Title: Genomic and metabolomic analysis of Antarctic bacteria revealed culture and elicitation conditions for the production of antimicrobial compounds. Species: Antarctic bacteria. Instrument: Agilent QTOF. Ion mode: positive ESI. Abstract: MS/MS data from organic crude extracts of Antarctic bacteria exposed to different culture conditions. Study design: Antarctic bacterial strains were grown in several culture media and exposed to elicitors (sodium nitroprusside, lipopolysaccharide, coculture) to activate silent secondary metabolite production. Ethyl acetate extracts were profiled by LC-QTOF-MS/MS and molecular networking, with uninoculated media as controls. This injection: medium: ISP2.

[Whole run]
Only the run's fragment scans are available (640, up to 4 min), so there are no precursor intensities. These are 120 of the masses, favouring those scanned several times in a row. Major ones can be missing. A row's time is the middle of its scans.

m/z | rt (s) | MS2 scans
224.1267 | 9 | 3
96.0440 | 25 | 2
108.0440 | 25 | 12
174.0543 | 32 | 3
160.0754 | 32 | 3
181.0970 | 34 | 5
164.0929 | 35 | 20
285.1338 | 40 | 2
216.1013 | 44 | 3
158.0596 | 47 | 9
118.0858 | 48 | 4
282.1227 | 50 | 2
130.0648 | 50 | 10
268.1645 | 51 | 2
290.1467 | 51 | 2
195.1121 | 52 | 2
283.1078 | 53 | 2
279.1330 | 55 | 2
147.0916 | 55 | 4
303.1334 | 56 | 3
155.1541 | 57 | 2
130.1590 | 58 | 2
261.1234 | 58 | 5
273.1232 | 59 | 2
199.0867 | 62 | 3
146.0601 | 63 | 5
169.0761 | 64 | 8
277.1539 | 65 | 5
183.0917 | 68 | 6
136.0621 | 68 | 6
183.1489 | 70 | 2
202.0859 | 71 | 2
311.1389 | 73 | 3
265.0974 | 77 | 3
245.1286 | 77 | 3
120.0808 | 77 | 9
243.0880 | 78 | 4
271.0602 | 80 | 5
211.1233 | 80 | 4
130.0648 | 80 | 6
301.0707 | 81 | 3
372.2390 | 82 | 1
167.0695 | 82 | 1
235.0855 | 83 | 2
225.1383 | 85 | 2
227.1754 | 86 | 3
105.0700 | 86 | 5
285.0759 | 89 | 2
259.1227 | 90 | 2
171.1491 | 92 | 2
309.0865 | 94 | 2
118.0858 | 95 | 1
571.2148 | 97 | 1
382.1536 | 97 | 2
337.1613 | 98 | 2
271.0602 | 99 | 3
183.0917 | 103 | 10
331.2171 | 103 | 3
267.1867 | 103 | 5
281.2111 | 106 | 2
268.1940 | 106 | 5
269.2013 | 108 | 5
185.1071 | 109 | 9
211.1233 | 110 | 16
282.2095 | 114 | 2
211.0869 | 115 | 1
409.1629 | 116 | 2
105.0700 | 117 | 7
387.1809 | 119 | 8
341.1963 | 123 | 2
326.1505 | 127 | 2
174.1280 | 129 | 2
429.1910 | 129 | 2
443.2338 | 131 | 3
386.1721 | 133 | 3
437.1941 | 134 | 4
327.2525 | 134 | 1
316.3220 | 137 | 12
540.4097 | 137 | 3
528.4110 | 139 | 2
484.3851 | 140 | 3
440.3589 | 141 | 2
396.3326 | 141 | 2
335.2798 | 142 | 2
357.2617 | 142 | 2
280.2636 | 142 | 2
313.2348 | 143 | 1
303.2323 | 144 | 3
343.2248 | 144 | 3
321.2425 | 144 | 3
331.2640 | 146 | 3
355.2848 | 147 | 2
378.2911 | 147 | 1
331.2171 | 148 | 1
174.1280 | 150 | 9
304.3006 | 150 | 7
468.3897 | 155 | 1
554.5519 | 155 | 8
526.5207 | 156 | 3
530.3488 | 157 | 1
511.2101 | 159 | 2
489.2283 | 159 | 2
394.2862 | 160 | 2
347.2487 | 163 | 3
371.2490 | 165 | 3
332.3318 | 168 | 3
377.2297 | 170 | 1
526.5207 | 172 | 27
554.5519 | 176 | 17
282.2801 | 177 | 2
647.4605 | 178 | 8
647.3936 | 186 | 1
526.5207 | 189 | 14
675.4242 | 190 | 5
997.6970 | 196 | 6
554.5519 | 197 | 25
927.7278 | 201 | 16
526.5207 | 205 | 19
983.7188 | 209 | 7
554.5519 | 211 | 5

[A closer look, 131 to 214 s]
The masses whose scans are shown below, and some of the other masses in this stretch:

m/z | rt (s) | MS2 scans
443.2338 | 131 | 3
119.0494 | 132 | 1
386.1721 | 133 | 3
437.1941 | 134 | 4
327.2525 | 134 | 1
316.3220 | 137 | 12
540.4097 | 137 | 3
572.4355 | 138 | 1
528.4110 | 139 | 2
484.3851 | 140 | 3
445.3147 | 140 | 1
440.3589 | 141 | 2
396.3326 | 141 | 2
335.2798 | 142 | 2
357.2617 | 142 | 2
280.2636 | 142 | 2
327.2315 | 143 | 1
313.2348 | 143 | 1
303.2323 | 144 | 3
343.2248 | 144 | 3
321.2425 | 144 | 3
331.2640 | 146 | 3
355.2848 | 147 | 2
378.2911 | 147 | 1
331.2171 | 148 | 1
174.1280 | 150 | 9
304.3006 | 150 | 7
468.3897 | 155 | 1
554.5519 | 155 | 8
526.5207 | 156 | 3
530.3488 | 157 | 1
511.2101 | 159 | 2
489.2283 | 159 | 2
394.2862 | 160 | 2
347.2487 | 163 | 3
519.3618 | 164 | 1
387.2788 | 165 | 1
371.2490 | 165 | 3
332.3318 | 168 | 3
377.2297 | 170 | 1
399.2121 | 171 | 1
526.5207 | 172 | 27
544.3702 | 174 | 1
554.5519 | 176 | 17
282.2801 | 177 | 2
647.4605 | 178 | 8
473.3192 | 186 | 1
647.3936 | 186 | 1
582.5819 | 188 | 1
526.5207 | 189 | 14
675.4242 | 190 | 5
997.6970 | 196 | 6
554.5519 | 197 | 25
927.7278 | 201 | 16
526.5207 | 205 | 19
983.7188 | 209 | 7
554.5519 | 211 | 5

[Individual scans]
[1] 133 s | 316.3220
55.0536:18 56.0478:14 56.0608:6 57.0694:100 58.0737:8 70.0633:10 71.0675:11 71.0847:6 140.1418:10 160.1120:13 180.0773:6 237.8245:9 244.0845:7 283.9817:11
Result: [M+H]+ of C19H41NO2; a weak lead is 2-[2-hydroxyethyl(pentadecyl)amino]ethanol, CCCCCCCCCCCCCCCN(CCO)CCO or something close to it. Class: Organonitrogen compounds. This scan alone may not settle the call.

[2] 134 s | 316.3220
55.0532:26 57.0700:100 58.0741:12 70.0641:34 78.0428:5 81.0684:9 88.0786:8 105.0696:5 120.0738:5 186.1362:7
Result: [M+H]+ of C19H41NO2; a weak lead is 2-[2-hydroxyethyl(pentadecyl)amino]ethanol, CCCCCCCCCCCCCCCN(CCO)CCO or something close to it. Class: Organonitrogen compounds.

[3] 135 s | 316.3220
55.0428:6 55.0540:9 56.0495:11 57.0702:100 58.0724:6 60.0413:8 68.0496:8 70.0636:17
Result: [M+H]+ of C19H41NO2; a weak lead is 2-[2-hydroxyethyl(pentadecyl)amino]ethanol, CCCCCCCCCCCCCCCN(CCO)CCO or something close to it.

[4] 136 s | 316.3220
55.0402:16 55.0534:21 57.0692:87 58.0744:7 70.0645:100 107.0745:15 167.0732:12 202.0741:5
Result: Assigned product ions: 70.0645 C4H8N+, 57.0692 C4H9+, 55.0534 C4H7+. [M+H]+ of C19H41NO2; a weak lead is 2-[2-hydroxyethyl(pentadecyl)amino]ethanol, CCCCCCCCCCCCCCCN(CCO)CCO or something close to it. Class: Organonitrogen compounds.

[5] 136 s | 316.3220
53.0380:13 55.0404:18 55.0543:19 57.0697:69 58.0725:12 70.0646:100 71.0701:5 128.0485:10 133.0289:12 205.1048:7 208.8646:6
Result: Fragment formulas: 70.0646 C4H8N+, 57.0697 C4H9+, 55.0543 C4H7+. [M+H]+ of C19H41NO2; a weak lead is 2-[2-hydroxyethyl(pentadecyl)amino]ethanol, CCCCCCCCCCCCCCCN(CCO)CCO or something close to it. Class: Organonitrogen compounds.

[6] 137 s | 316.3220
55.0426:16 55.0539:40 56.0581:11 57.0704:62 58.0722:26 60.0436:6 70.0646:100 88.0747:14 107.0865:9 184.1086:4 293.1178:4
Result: Fragment formulas: 70.0646 C4H8N+, 57.0704 C4H9+. [M+H]+ of C19H41NO2; a weak lead is 2-[2-hydroxyethyl(pentadecyl)amino]ethanol, CCCCCCCCCCCCCCCN(CCO)CCO or something close to it. Class: Organonitrogen compounds.

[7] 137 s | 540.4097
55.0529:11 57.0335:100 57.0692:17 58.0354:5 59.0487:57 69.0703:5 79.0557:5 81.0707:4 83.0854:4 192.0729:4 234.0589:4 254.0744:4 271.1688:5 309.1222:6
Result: Best ion formula, uncertain: C27H58NO9+.
Structure candidates for C27H54O9 [M+NH4]+, most likely first:
  C=CCOCC(C)OCC(C)OCC(C)OCC(C)OCC(C)OCC(C)OCC(C)OCC(C)O (in silico), p=13%
  none of these, p=87%

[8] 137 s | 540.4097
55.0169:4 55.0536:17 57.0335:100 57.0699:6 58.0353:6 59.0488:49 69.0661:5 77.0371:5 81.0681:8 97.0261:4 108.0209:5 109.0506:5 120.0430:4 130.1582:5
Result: Peaks explained: 81.0681 C6H9+, 59.0488 C3H7O+, 57.0335 C3H5O+, 55.0536 C4H7+. Best ion formula, uncertain: C27H58NO9+.
Structure candidates for C27H54O9 [M+NH4]+, most likely first:
  C=CCOCC(C)OCC(C)OCC(C)OCC(C)OCC(C)OCC(C)OCC(C)OCC(C)O (in silico), p=13%
  none of these, p=87%

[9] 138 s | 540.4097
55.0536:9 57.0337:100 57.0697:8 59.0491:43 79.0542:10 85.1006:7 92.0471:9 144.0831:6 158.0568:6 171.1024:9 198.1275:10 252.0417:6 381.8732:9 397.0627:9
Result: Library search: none. No formula scored well. By mass alone: 79.0542 C6H7+, 59.0491 C3H7O+, 57.0697 C4H9+, 57.0337 C3H5O+, 55.0536 C4H7+.

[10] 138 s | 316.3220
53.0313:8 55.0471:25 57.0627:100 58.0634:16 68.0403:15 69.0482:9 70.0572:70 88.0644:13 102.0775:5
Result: The ion is C19H42NO2+. This scan alone may not settle the call. Some main peaks are unassigned, so the spectrum may be mixed.

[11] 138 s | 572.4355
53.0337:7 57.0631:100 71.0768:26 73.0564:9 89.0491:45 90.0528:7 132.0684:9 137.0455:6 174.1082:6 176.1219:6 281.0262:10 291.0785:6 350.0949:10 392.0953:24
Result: The ion is C28H62NO10+. This scan alone may not settle the call. Some main peaks are unassigned, so the spectrum may be mixed.

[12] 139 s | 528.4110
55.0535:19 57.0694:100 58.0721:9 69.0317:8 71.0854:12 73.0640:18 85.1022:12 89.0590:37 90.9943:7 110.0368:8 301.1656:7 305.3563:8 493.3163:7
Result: [M+NH4]+ of C26H54O9; a weak lead is CCCCCCCCCCOCCOCCOCCOCCOCCOCCOCCOCCO or something close to it. Class: Organooxygen compounds.

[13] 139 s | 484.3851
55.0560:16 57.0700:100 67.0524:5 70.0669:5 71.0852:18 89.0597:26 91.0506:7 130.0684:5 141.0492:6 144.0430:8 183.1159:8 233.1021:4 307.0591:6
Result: Fragments: 89.0597 C4H9O2+, 57.0700 C4H9+. Likely formula C24H50O8 ([M+NH4]+, ion C24H54NO8+).
Structure candidates for C24H50O8 [M+NH4]+, most likely first:
  CCCCCCCCCCOCCOCCOCCOCCOCCOCCOCCO, p=50%
  CC(C)CCCCCCCOCCOCCOCCOCCOCCOCCOCCO, p=5%
  CCCCCCCCOCCOCCOCCOCCOCCOCCOCCOCC, p=4%
  none of these, p=41%

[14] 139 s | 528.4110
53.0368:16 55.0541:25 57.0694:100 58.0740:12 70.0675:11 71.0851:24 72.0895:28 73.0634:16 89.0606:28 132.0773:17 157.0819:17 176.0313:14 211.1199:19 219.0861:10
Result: [M+NH4]+ of C26H54O9; a weak lead is CCCCCCCCCCOCCOCCOCCOCCOCCOCCOCCOCCO or something close to it. Class: Organooxygen compounds. This scan alone may not settle the call.

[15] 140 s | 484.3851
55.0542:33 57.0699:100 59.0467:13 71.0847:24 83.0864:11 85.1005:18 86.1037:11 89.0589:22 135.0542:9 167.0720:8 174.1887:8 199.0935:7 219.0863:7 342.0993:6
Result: Likely formula C24H50O8 ([M+NH4]+, ion C24H54NO8+). Class: Organooxygen compounds.
Structure candidates for C24H50O8 [M+NH4]+, most likely first:
  CCCCCCCCCCOCCOCCOCCOCCOCCOCCOCCO, p=50%
  CC(C)CCCCCCCOCCOCCOCCOCCOCCOCCOCCO, p=5%
  CCCCCCCCOCCOCCOCCOCCOCCOCCOCCOCC, p=4%
  none of these, p=41%

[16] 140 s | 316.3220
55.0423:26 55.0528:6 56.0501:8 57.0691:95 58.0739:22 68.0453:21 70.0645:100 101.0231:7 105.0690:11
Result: Fragments: 70.0645 C4H8N+, 57.0691 C4H9+. [M+H]+ of C19H41NO2; a weak lead is 2-[2-hydroxyethyl(pentadecyl)amino]ethanol, CCCCCCCCCCCCCCCN(CCO)CCO or something close to it. Class: Organonitrogen compounds.

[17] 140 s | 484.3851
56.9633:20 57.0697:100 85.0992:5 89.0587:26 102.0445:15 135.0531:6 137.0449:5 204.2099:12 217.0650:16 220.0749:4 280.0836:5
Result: Likely formula C24H50O8 ([M+NH4]+, ion C24H54NO8+). Class: Organooxygen compounds. This scan alone may not settle the call.
Structure candidates for C24H50O8 [M+NH4]+, most likely first:
  CCCCCCCCCCOCCOCCOCCOCCOCCOCCOCCO, p=39%
  none of these, p=61%

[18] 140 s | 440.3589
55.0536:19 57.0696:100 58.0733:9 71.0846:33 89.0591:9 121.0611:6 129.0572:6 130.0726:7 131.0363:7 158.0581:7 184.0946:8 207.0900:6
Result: Likely formula C22H46O7 ([M+NH4]+, ion C22H50NO7+).
Structure candidates for C22H46O7 [M+NH4]+, most likely first:
  CCCCCCCCCCOCCOCCOCCOCCOCCOCCO, p=50%
  none of these, p=50%

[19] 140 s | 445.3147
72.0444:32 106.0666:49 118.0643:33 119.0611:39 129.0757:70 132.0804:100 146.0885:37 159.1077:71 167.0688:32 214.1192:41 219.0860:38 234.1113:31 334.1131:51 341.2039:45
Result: Appears at about the same time as scan 18, and the two masses fit one molecule, C22H46O7, as [M+NH4]+ there and [M+Na]+ here. The ion is then C22H46NaO7+.

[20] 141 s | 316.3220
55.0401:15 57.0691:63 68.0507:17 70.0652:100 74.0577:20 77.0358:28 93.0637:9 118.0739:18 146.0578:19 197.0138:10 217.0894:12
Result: Best ion formula, uncertain: C19H42NO2+.

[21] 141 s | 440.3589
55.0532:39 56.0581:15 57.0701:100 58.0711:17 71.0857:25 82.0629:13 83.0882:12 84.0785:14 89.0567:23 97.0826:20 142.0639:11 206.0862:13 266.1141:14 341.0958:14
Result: Best ion formula, uncertain: C22H50NO7+. This scan alone may not settle the call.

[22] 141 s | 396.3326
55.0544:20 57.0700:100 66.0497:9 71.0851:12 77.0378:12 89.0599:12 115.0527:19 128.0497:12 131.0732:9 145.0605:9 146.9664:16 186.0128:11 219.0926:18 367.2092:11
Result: Likely formula C20H42O6 ([M+NH4]+, ion C20H46NO6+). Class: Organooxygen compounds. This scan alone may not settle the call.
Structure candidates for C20H42O6 [M+NH4]+, most likely first:
  2-[2-[2-[2-(2-decoxyethoxy)ethoxy]ethoxy]ethoxy]ethanol, CCCCCCCCCCOCCOCCOCCOCCOCCO, p=27%
  CCCCCCC(C)CCOCCOCCOCCOCCOCCO, p=4%
  none of these, p=69%

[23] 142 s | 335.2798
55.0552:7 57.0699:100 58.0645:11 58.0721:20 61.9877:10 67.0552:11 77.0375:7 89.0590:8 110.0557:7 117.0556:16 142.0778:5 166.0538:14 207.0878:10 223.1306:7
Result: Best ion formula, uncertain: C18H39O5+.

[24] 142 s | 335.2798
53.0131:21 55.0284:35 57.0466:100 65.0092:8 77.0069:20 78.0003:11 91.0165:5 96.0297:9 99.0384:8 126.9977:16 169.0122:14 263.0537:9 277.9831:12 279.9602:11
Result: Best ion formula, uncertain: C18H39O5+. This scan alone may not settle the call. Some main peaks are unassigned, so the spectrum may be mixed.

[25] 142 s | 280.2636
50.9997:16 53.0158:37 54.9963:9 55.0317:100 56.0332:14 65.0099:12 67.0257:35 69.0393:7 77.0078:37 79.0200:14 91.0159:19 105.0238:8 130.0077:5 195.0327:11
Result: The ion is C18H34NO+. This scan alone may not settle the call. Some main peaks are unassigned, so the spectrum may be mixed.

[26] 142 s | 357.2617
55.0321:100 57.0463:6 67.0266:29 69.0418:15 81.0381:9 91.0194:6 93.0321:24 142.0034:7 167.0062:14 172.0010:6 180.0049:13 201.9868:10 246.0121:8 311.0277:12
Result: Best ion formula, uncertain: C20H37O5+. This scan alone may not settle the call. Some main peaks are unassigned, so the spectrum may be mixed.

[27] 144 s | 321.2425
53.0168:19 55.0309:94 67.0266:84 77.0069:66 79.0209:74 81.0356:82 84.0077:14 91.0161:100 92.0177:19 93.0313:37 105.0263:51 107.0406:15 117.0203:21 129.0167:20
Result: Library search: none. No formula scored well. By mass alone: 84.0077 C3H2NO2+.

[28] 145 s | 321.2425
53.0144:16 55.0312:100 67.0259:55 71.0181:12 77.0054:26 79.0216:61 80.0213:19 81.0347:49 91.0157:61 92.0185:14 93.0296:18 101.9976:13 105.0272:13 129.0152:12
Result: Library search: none. No formula scored well. By mass alone: 81.0347 C5H5O+, 53.0144 C2HN2+.

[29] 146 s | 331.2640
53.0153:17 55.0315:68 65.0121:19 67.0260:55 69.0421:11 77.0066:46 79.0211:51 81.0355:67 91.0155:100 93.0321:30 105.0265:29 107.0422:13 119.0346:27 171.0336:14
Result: The ion is C22H35O2+. This scan alone may not settle the call. Some main peaks are unassigned, so the spectrum may be mixed.

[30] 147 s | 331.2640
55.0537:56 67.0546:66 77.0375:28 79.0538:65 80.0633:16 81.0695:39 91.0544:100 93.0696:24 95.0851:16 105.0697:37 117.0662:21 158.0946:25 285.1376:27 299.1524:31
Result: Likely formula C22H34O2 ([M+H]+, ion C22H35O2+).

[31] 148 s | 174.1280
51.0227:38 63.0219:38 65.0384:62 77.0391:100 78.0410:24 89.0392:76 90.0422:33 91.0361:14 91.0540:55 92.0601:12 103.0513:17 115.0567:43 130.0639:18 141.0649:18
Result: Tentatively 2,2,4-Trimethyl-1,2-dihydroquinoline, CC1=CC(C)(C)Nc2ccccc21 (C12H15N, [M+H]+).
Structure candidates for C12H15N [M+H]+, most likely first:
  2,2,4-Trimethyl-1,2-dihydroquinoline, CC1=CC(C)(C)Nc2ccccc21, p=55%
  none of these, p=45%

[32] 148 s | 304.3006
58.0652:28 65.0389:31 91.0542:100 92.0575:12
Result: Fragment formulas: 91.0542 C7H7+, 65.0389 C5H5+, 58.0652 C3H8N+. [M]+ of C21H38N: Benzododecinium, CCCCCCCCCCCC[N+](C)(C)Cc1ccccc1, or an isomer much like it. Class: Benzene and substituted derivatives.

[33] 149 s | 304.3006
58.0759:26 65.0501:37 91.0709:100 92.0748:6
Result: The ion is C21H38N+. Some main peaks are unassigned, so the spectrum may be mixed.

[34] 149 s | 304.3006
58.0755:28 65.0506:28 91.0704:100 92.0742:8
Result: The ion is C21H38N+. Some main peaks are unassigned, so the spectrum may be mixed.

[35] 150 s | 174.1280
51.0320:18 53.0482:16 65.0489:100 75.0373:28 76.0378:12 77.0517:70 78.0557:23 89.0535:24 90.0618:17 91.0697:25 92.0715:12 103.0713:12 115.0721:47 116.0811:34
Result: The ion is C12H16N+. This scan alone may not settle the call. Some main peaks are unassigned, so the spectrum may be mixed.

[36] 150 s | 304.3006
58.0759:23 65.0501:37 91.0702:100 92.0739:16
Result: The ion is C21H38N+. Some main peaks are unassigned, so the spectrum may be mixed.

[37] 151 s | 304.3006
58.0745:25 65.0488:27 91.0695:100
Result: The ion is C21H38N+. Some main peaks are unassigned, so the spectrum may be mixed.

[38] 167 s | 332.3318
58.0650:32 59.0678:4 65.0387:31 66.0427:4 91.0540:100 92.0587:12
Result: [M]+ of C23H42N: Benzyl-dimethyl-tetradecylammonium, CCCCCCCCCCCCCC[N+](C)(C)Cc1ccccc1, or an isomer much like it. Class: Benzene and substituted derivatives.

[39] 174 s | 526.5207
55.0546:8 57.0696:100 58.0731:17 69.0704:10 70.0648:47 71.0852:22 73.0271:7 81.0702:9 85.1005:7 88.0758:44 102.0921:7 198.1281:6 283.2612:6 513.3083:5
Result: The ion is C33H68NO3+.

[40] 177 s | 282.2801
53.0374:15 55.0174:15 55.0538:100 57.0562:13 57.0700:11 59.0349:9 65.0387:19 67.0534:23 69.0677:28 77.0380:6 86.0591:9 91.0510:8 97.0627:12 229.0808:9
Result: Fragments: 67.0534 C5H7+, 55.0538 C4H7+. The ion is C18H36NO+. Possibly formed in the source.

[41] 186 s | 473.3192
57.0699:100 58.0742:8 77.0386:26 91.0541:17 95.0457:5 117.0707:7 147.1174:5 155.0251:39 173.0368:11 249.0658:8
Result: Assigned product ions: 249.0658 C13H14O3P+, 147.1174 C11H15+, 117.0707 C9H9+, 91.0541 C7H7+, 77.0386 C6H5+, 57.0699 C4H9+. The ion is C29H46O3P+. Class: Benzene and substituted derivatives.

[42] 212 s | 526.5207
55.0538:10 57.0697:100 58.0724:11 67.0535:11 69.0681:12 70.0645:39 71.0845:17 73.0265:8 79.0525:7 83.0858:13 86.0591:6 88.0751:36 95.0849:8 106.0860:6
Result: The ion is C33H68NO3+.

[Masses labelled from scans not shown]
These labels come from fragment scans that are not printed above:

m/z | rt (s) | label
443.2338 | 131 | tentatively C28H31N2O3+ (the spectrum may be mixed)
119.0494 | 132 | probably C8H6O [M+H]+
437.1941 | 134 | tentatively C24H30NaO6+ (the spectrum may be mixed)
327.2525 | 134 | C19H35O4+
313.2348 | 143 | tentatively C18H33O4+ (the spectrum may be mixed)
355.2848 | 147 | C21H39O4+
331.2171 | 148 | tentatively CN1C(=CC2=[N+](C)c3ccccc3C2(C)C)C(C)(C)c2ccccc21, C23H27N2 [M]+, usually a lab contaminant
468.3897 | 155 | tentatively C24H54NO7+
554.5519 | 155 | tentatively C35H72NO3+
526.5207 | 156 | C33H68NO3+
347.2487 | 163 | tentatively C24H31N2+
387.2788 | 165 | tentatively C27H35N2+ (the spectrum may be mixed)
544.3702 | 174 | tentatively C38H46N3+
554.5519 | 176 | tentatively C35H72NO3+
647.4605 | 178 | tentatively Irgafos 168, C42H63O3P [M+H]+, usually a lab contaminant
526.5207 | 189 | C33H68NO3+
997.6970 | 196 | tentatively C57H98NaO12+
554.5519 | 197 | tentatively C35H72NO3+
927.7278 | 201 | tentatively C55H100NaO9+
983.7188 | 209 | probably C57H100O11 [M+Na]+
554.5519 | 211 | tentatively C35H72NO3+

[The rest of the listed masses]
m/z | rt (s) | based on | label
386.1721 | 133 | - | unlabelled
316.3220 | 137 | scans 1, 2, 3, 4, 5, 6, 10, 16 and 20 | tentatively 2-[2-hydroxyethyl(pentadecyl)amino]ethanol or an isomer, C19H41NO2 [M+H]+, usually a lab contaminant
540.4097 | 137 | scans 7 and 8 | tentatively C27H58NO9+
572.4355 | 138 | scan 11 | probably C28H62NO10+ (the spectrum may be mixed), in a PEG-type series, so probably a contaminant
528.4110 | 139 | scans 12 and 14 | tentatively CCCCCCCCCCOCCOCCOCCOCCOCCOCCOCCOCCO or an isomer, C26H54O9 [M+NH4]+, usually a lab contaminant
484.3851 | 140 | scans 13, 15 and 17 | probably C24H50O8 [M+NH4]+, in a PEG-type series, so probably a contaminant
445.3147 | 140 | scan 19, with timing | probably [M+Na]+ of the molecule that gives 440.3589 (C22H46O7), in a PEG-type series, so probably a contaminant
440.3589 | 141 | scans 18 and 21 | probably C22H46O7 [M+NH4]+, in a PEG-type series, so probably a contaminant
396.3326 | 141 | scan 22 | probably C20H42O6 [M+NH4]+, in a PEG-type series, so probably a contaminant
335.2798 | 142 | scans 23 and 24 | tentatively C18H39O5+
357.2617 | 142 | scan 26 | tentatively C20H37O5+ (the spectrum may be mixed)
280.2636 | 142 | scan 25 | probably C18H34NO+ (the spectrum may be mixed)
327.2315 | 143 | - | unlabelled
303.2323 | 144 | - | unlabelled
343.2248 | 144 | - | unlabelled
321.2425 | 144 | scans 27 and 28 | unlabelled
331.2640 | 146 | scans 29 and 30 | probably C22H34O2 [M+H]+
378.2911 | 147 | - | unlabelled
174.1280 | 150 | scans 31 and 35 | tentatively 2,2,4-Trimethyl-1,2-dihydroquinoline, C12H15N [M+H]+, usually a lab contaminant
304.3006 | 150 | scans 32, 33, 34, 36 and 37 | Benzododecinium or an isomer, C21H38N [M]+, usually a lab contaminant
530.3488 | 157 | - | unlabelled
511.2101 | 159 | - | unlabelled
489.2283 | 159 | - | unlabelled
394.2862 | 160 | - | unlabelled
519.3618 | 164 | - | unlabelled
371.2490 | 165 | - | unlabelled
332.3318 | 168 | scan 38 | Benzyl-dimethyl-tetradecylammonium or an isomer, C23H42N [M]+, usually a lab contaminant
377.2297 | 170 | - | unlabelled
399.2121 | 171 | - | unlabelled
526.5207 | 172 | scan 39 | C33H68NO3+
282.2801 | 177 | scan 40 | C18H36NO+
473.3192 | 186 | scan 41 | C29H46O3P+
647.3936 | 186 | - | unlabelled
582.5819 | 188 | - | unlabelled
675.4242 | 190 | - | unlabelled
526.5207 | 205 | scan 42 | C33H68NO3+

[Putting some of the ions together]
- At 141 s, 2 masses probably come from one molecule, C22H46O7, in a PEG-type series, so probably a contaminant: 440.3589 [M+NH4]+ and 445.3147 [M+Na]+.